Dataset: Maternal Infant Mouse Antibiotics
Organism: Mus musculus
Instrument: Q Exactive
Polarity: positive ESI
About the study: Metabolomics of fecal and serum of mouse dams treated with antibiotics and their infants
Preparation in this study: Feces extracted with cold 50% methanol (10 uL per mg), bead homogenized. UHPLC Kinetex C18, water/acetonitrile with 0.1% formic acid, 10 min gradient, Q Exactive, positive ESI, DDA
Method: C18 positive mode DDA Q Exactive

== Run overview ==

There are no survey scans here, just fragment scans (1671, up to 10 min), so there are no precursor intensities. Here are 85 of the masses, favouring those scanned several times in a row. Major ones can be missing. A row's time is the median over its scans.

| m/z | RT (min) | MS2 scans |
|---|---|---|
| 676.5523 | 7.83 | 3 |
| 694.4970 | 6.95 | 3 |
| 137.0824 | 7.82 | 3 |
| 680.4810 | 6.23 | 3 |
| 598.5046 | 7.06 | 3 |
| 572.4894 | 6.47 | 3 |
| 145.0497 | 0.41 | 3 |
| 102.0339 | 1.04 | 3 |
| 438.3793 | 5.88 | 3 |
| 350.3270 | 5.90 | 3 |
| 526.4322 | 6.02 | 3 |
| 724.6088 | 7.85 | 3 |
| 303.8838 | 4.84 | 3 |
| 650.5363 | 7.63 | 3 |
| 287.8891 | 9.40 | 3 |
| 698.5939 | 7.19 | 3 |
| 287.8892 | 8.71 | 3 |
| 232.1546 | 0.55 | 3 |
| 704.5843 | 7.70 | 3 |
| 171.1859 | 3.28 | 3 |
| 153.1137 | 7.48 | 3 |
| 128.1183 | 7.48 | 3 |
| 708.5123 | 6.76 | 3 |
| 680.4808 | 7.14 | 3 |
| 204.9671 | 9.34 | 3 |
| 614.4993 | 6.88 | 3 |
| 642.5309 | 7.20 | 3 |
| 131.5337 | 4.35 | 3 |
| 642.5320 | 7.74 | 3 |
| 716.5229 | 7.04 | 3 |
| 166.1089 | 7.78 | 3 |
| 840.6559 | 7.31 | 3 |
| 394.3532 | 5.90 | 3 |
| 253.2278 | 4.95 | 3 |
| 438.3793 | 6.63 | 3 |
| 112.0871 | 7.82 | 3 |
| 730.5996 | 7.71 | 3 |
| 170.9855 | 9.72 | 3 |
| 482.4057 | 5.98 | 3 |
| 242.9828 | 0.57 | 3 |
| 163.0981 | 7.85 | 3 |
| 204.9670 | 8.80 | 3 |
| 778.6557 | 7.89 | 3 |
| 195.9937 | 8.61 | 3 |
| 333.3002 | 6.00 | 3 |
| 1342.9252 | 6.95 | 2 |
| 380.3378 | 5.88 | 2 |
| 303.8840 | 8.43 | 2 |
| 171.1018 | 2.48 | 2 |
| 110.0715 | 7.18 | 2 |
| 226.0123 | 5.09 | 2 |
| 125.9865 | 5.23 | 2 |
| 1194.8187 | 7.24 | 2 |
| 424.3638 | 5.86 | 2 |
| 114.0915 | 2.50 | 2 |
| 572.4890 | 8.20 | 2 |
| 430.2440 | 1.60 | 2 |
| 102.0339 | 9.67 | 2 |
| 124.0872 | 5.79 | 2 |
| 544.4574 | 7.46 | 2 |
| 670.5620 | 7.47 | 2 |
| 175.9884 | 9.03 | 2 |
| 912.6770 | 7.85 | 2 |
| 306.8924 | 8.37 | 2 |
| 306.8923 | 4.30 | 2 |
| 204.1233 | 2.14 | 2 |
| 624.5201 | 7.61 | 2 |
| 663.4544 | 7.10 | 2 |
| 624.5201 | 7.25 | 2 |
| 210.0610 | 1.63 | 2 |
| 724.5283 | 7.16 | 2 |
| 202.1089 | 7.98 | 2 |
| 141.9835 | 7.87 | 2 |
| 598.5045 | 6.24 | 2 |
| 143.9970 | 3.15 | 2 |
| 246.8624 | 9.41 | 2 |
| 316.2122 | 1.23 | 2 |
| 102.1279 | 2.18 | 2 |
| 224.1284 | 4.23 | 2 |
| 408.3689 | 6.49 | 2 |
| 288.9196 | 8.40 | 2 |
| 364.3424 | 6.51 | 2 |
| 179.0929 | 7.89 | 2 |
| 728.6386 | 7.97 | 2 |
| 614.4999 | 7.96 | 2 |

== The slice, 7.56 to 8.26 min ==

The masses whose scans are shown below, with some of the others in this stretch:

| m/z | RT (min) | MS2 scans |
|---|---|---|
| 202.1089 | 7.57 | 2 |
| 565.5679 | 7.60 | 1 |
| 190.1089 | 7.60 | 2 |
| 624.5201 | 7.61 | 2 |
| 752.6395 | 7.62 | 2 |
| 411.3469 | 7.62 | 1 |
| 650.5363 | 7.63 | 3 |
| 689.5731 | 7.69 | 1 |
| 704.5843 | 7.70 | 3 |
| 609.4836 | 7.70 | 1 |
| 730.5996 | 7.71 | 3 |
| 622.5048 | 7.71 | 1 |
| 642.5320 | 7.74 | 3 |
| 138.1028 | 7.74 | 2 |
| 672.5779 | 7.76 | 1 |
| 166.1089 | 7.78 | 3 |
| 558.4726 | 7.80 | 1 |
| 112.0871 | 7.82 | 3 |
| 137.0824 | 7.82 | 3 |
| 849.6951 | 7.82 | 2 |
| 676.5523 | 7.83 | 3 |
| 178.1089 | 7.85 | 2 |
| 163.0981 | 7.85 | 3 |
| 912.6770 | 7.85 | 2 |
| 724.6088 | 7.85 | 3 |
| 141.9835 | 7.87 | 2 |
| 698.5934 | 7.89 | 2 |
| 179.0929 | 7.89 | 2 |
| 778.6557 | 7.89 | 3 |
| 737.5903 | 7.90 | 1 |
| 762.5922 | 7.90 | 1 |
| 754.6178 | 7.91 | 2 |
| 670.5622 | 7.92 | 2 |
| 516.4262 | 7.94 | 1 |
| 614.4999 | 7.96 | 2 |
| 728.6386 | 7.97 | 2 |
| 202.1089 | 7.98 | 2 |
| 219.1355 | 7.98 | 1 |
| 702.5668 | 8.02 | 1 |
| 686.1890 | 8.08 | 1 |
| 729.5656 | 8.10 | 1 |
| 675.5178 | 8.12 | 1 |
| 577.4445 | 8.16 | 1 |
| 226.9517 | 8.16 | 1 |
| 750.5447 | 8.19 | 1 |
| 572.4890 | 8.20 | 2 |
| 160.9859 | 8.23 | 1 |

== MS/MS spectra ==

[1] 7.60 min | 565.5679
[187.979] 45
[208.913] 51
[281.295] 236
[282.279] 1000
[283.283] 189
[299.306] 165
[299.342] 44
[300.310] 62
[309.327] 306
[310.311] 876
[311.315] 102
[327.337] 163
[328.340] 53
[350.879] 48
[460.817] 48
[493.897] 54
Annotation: Likely N-[2-(hexadecanoylamino)ethyl]octadecanamide, CCCCCCCCCCCCCCCCCC(=O)NCCNC(=O)CCCCCCCCCCCCCCC or a close isomer (C36H72N2O2, [M+H]+).
Peak assignments:
- 281.295 C18H37N2+
- 282.279 C18H36NO+
- 299.306 C18H39N2O+
- 299.342 C19H43N2+
- 309.327 C20H41N2+
- 310.311 C20H40NO+
- 327.337 C20H43N2O+

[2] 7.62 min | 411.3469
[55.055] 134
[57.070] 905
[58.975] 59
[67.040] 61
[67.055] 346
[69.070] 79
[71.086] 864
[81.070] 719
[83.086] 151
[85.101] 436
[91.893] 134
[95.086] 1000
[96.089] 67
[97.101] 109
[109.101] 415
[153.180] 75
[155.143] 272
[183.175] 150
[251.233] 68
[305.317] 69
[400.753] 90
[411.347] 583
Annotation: Composition C25H47O4+; not identified further. May be an in-source fragment.
Peak assignments:
- 55.055 C4H7+
- 57.070 C4H9+
- 67.055 C5H7+
- 69.070 C5H9+
- 71.086 C5H11+
- 81.070 C6H9+
- 83.086 C6H11+
- 85.101 C6H13+
- 95.086 C7H11+
- 97.101 C7H13+
- 109.101 C8H13+
- 155.143 C10H19O+
- 183.175 C12H23O+
- 411.347 C25H47O4+ precursor

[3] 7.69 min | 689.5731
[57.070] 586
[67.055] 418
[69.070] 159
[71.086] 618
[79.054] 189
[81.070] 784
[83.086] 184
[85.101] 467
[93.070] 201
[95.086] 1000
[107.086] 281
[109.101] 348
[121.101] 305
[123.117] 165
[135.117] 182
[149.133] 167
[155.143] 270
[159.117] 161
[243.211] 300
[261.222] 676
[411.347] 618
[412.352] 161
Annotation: Best ion formula, uncertain: C43H77O6+.
Peak assignments:
- 57.070 C4H9+
- 67.055 C5H7+
- 69.070 C5H9+
- 71.086 C5H11+
- 79.054 C6H7+
- 81.070 C6H9+
- 83.086 C6H11+
- 85.101 C6H13+
- 93.070 C7H9+
- 95.086 C7H11+
- 107.086 C8H11+
- 109.101 C8H13+
- 121.101 C9H13+
- 123.117 C9H15+
- 135.117 C10H15+
- 149.133 C11H17+
- 155.143 C10H19O+
- 159.117 C12H15+
- 243.211 C18H27+
- 261.222 C18H29O+
- 411.347 C25H47O4+

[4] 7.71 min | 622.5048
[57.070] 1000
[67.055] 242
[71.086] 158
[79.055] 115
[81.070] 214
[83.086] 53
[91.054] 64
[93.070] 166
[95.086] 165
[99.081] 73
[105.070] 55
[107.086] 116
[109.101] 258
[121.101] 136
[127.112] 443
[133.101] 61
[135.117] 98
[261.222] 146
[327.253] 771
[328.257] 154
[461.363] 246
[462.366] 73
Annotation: Lipid: TG 34:3 (C37H64O6, [M+NH4]+).
Peak assignments:
- 57.070 C4H9+
- 67.055 C5H7+
- 71.086 C5H11+
- 79.055 C6H7+
- 81.070 C6H9+
- 83.086 C6H11+
- 91.054 C7H7+
- 93.070 C7H9+
- 95.086 C7H11+
- 99.081 C6H11O+
- 105.070 C8H9+
- 107.086 C8H11+
- 109.101 C8H13+
- 121.101 C9H13+
- 127.112 C8H15O+
- 133.101 C10H13+
- 135.117 C10H15+
- 261.222 C18H29O+
- 327.253 C19H35O4+
- 461.363 C29H49O4+

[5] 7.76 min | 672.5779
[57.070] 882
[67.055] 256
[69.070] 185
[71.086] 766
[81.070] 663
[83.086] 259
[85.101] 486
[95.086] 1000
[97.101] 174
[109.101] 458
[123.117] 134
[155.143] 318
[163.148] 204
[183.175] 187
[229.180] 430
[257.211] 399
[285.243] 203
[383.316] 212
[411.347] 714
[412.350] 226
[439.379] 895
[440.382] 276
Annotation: Composition C39H78NO7+; not identified further. Class: Glycerolipids.
Peak assignments:
- 57.070 C4H9+
- 67.055 C5H7+
- 69.070 C5H9+
- 71.086 C5H11+
- 81.070 C6H9+
- 83.086 C6H11+
- 85.101 C6H13+
- 95.086 C7H11+
- 97.101 C7H13+
- 109.101 C8H13+
- 123.117 C9H15+
- 155.143 C10H19O+
- 163.148 C12H19+
- 183.175 C12H23O+
- 229.180 C13H25O3+
- 257.211 C15H29O3+
- 285.243 C17H33O3+
- 383.316 C23H43O4+
- 411.347 C25H47O4+
- 439.379 C27H51O4+

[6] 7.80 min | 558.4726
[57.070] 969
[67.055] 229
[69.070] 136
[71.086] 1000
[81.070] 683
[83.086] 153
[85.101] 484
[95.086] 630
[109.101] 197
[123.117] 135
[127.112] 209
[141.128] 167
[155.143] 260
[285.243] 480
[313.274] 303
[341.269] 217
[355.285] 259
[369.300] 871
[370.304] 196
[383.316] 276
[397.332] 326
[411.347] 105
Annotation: C32H64NO6+; most likely C32H60O6 as [M+NH4]+. No structure assigned. Class: Glycerolipids.
Peak assignments:
- 57.070 C4H9+
- 67.055 C5H7+
- 69.070 C5H9+
- 71.086 C5H11+
- 81.070 C6H9+
- 83.086 C6H11+
- 85.101 C6H13+
- 95.086 C7H11+
- 109.101 C8H13+
- 123.117 C9H15+
- 127.112 C8H15O+
- 141.128 C9H17O+
- 155.143 C10H19O+
- 285.243 C17H33O3+
- 313.274 C19H37O3+
- 341.269 C20H37O4+
- 355.285 C21H39O4+
- 369.300 C22H41O4+
- 383.316 C23H43O4+
- 397.332 C24H45O4+
- 411.347 C25H47O4+

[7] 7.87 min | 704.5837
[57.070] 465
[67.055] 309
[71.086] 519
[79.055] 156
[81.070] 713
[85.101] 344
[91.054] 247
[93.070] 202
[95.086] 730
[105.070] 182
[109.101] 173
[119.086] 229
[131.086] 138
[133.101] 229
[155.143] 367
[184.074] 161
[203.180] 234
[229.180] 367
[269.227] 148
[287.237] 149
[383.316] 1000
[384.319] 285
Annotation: [M+NH4]+ of TG 40:4, C43H74O6 (rule-based lipid annotation).
Peak assignments:
- 57.070 C4H9+
- 67.055 C5H7+
- 71.086 C5H11+
- 79.055 C6H7+
- 81.070 C6H9+
- 85.101 C6H13+
- 91.054 C7H7+
- 93.070 C7H9+
- 95.086 C7H11+
- 105.070 C8H9+
- 109.101 C8H13+
- 119.086 C9H11+
- 131.086 C10H11+
- 133.101 C10H13+
- 155.143 C10H19O+
- 203.180 C15H23+
- 229.180 C13H25O3+
- 269.227 C20H29+
- 287.237 C20H31O+
- 383.316 C23H43O4+

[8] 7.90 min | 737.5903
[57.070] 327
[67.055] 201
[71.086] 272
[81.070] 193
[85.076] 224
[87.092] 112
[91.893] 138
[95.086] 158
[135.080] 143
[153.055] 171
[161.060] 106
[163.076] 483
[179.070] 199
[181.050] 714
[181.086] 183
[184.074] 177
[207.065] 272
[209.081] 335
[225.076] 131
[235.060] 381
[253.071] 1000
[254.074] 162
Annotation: By mass alone: 153.055 C8H9O3+, 135.080 C9H11O+, 95.086 C7H11+, 87.092 C4H11N2+, 85.076 C4H9N2+, 81.070 C6H9+, 71.086 C5H11+, 67.055 C5H7+, 57.070 C4H9+.

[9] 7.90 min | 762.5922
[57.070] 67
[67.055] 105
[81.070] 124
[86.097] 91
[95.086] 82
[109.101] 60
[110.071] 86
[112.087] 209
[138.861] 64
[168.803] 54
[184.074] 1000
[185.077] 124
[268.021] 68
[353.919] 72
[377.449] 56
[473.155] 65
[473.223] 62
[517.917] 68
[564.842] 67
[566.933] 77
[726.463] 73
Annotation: By mass alone: 112.087 C5H10N3+, 110.071 C5H8N3+, 109.101 C8H13+, 95.086 C7H11+, 86.097 C5H12N+, 81.070 C6H9+, 67.055 C5H7+, 57.070 C4H9+.

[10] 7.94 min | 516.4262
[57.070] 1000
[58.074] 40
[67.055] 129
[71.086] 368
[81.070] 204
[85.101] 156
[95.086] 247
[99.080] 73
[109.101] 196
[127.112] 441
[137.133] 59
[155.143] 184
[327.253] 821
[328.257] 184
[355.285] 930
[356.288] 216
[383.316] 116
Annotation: C29H58NO6+; most likely C29H54O6 as [M+NH4]+. No structure assigned.
Peak assignments:
- 57.070 C4H9+
- 67.055 C5H7+
- 71.086 C5H11+
- 81.070 C6H9+
- 85.101 C6H13+
- 95.086 C7H11+
- 99.080 C6H11O+
- 109.101 C8H13+
- 127.112 C8H15O+
- 137.133 C10H17+
- 155.143 C10H19O+
- 327.253 C19H35O4+
- 355.285 C21H39O4+
- 383.316 C23H43O4+

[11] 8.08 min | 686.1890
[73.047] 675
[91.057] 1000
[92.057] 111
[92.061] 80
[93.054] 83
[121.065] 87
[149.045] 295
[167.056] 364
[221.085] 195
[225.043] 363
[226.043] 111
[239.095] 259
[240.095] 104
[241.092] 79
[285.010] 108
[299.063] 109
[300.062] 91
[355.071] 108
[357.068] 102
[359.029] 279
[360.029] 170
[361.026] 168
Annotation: By mass alone: 149.045 C5H9O5+, 121.065 C8H9O+, 93.054 C3H9O3+.

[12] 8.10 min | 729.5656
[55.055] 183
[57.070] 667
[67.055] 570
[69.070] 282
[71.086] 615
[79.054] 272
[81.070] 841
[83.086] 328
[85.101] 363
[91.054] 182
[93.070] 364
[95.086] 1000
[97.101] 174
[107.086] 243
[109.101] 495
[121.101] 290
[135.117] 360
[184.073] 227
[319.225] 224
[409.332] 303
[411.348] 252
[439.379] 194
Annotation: By mass alone: 135.117 C10H15+, 121.101 C9H13+, 109.101 C8H13+, 107.086 C8H11+, 97.101 C7H13+, 95.086 C7H11+, 93.070 C7H9+, 91.054 C7H7+, 85.101 C6H13+, 83.086 C6H11+, 81.070 C6H9+, 79.054 C6H7+, 71.086 C5H11+, 69.070 C5H9+, 67.055 C5H7+, 57.070 C4H9+, 55.055 C4H7+. Possible markers: 91.054 (benzyl or tropylium). Tentative formulas, best first: C45H77O7+ 0.33.

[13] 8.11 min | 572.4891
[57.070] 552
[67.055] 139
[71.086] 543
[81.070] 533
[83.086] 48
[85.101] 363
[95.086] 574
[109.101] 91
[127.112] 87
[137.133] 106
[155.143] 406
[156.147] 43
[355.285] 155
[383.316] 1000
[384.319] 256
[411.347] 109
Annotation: Level 3: TG 30:0 | C33H62O6 | [M+NH4]+.
Peak assignments:
- 57.070 C4H9+
- 67.055 C5H7+
- 71.086 C5H11+
- 81.070 C6H9+
- 83.086 C6H11+
- 85.101 C6H13+
- 95.086 C7H11+
- 109.101 C8H13+
- 127.112 C8H15O+
- 137.133 C10H17+
- 155.143 C10H19O+
- 355.285 C21H39O4+
- 383.316 C23H43O4+
- 411.347 C25H47O4+

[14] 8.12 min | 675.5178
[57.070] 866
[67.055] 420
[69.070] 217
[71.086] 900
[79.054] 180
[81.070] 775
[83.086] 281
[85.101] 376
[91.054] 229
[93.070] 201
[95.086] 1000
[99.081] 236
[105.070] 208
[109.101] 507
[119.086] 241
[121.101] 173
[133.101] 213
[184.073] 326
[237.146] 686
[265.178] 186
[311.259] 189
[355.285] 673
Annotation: By mass alone: 133.101 C10H13+, 121.101 C9H13+, 119.086 C9H11+, 109.101 C8H13+, 105.070 C8H9+, 99.081 C6H11O+, 95.086 C7H11+, 93.070 C7H9+, 91.054 C7H7+, 85.101 C6H13+, 83.086 C6H11+, 81.070 C6H9+, 79.054 C6H7+, 71.086 C5H11+, 69.070 C5H9+, 67.055 C5H7+, 57.070 C4H9+. Possible markers: 91.054 (benzyl or tropylium). Tentative formulas, best first: C39H72NaO7+ 0.22.

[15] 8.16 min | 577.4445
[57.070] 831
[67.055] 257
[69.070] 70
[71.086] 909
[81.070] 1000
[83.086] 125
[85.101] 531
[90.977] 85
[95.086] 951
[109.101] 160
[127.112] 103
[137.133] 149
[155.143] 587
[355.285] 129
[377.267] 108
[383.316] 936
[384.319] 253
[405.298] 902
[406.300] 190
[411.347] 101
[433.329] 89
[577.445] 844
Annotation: Comes out with scan 13, and the two masses fit one molecule, C33H62O6, as [M+NH4]+ there and [M+Na]+ here. The ion is then C33H62NaO6+.
Peak assignments:
- 57.070 C4H9+
- 67.055 C5H7+
- 69.070 C5H9+
- 71.086 C5H11+
- 81.070 C6H9+
- 83.086 C6H11+
- 85.101 C6H13+
- 95.086 C7H11+
- 109.101 C8H13+
- 127.112 C8H15O+
- 137.133 C10H17+
- 155.143 C10H19O+
- 355.285 C21H39O4+
- 377.267 C21H38NaO4+
- 383.316 C23H43O4+
- 405.298 C23H42NaO4+
- 411.347 C25H47O4+
- 433.329 C25H46NaO4+
- 577.445 C33H62NaO6+ precursor

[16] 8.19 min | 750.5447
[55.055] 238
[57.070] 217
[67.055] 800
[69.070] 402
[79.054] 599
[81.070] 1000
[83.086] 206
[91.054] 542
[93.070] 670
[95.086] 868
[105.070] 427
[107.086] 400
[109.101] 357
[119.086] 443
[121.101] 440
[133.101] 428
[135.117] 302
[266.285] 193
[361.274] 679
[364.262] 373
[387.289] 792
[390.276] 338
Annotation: Best ion formula, uncertain: C43H77NO7P+.
Peak assignments:
- 55.055 C4H7+
- 57.070 C4H9+
- 67.055 C5H7+
- 69.070 C5H9+
- 79.054 C6H7+
- 81.070 C6H9+
- 83.086 C6H11+
- 91.054 C7H7+
- 93.070 C7H9+
- 95.086 C7H11+
- 105.070 C8H9+
- 107.086 C8H11+
- 109.101 C8H13+
- 119.086 C9H11+
- 121.101 C9H13+
- 133.101 C10H13+
- 135.117 C10H15+
- 266.285 C18H36N+
- 361.274 C23H37O3+
- 364.262 C18H39NO4P+
- 387.289 C25H39O3+
- 390.276 C20H41NO4P+

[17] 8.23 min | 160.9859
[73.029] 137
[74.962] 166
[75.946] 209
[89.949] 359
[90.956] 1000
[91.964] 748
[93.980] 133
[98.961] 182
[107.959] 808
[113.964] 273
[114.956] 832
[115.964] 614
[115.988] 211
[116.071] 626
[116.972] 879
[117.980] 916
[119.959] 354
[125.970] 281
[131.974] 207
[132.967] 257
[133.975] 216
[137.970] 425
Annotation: Reads as inorganic or metal-containing ion.

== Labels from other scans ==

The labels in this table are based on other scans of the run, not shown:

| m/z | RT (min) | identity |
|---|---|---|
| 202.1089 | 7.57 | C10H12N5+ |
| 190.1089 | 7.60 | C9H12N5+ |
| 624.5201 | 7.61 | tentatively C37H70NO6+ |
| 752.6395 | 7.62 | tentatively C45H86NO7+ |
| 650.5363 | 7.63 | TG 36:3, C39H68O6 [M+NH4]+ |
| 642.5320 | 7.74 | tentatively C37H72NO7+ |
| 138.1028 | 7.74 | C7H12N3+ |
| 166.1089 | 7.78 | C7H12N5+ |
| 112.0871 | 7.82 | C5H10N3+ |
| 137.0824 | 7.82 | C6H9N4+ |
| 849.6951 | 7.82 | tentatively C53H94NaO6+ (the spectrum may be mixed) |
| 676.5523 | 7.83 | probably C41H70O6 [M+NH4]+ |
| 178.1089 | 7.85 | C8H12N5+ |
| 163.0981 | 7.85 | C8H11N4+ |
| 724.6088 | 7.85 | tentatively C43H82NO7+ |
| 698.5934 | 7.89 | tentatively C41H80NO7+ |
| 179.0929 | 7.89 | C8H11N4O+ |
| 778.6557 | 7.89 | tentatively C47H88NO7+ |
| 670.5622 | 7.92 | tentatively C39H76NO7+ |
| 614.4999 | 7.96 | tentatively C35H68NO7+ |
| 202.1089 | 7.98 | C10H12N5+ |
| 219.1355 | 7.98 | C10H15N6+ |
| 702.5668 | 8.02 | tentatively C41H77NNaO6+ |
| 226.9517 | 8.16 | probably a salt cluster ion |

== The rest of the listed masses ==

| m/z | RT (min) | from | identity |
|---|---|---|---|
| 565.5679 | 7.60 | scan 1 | likely N-[2-(hexadecanoylamino)ethyl]octadecanamide or an isomer, C36H72N2O2 [M+H]+, usually a lab contaminant |
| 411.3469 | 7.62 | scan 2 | C25H47O4+ |
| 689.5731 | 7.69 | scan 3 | tentatively C43H77O6+ |
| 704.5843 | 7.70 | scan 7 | TG 40:4, C43H74O6 [M+NH4]+ |
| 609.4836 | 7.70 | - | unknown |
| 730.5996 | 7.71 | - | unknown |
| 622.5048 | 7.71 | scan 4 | TG 34:3, C37H64O6 [M+NH4]+ |
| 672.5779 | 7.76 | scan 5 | C39H78NO7+ |
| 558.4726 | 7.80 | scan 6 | probably C32H60O6 [M+NH4]+ |
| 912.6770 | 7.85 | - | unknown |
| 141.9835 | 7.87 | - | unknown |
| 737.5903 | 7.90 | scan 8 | unknown |
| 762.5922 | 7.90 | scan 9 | unknown |
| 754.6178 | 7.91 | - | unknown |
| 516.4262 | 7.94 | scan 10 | probably C29H54O6 [M+NH4]+ |
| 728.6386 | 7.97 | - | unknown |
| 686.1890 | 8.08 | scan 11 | unknown |
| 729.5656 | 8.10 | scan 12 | unknown |
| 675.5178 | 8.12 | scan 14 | unknown |
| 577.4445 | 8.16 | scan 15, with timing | probably [M+Na]+ of the molecule that gives 572.4890 (TG 30:0) |
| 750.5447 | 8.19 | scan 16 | tentatively C43H77NO7P+ |
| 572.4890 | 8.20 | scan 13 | TG 30:0, C33H62O6 [M+NH4]+ |
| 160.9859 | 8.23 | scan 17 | probably an inorganic or metal-containing ion |

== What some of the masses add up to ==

- At 8.20 min, 2 masses probably come from one molecule, TG 30:0 (C33H62O6): 572.4890 [M+NH4]+ and 577.4445 [M+Na]+.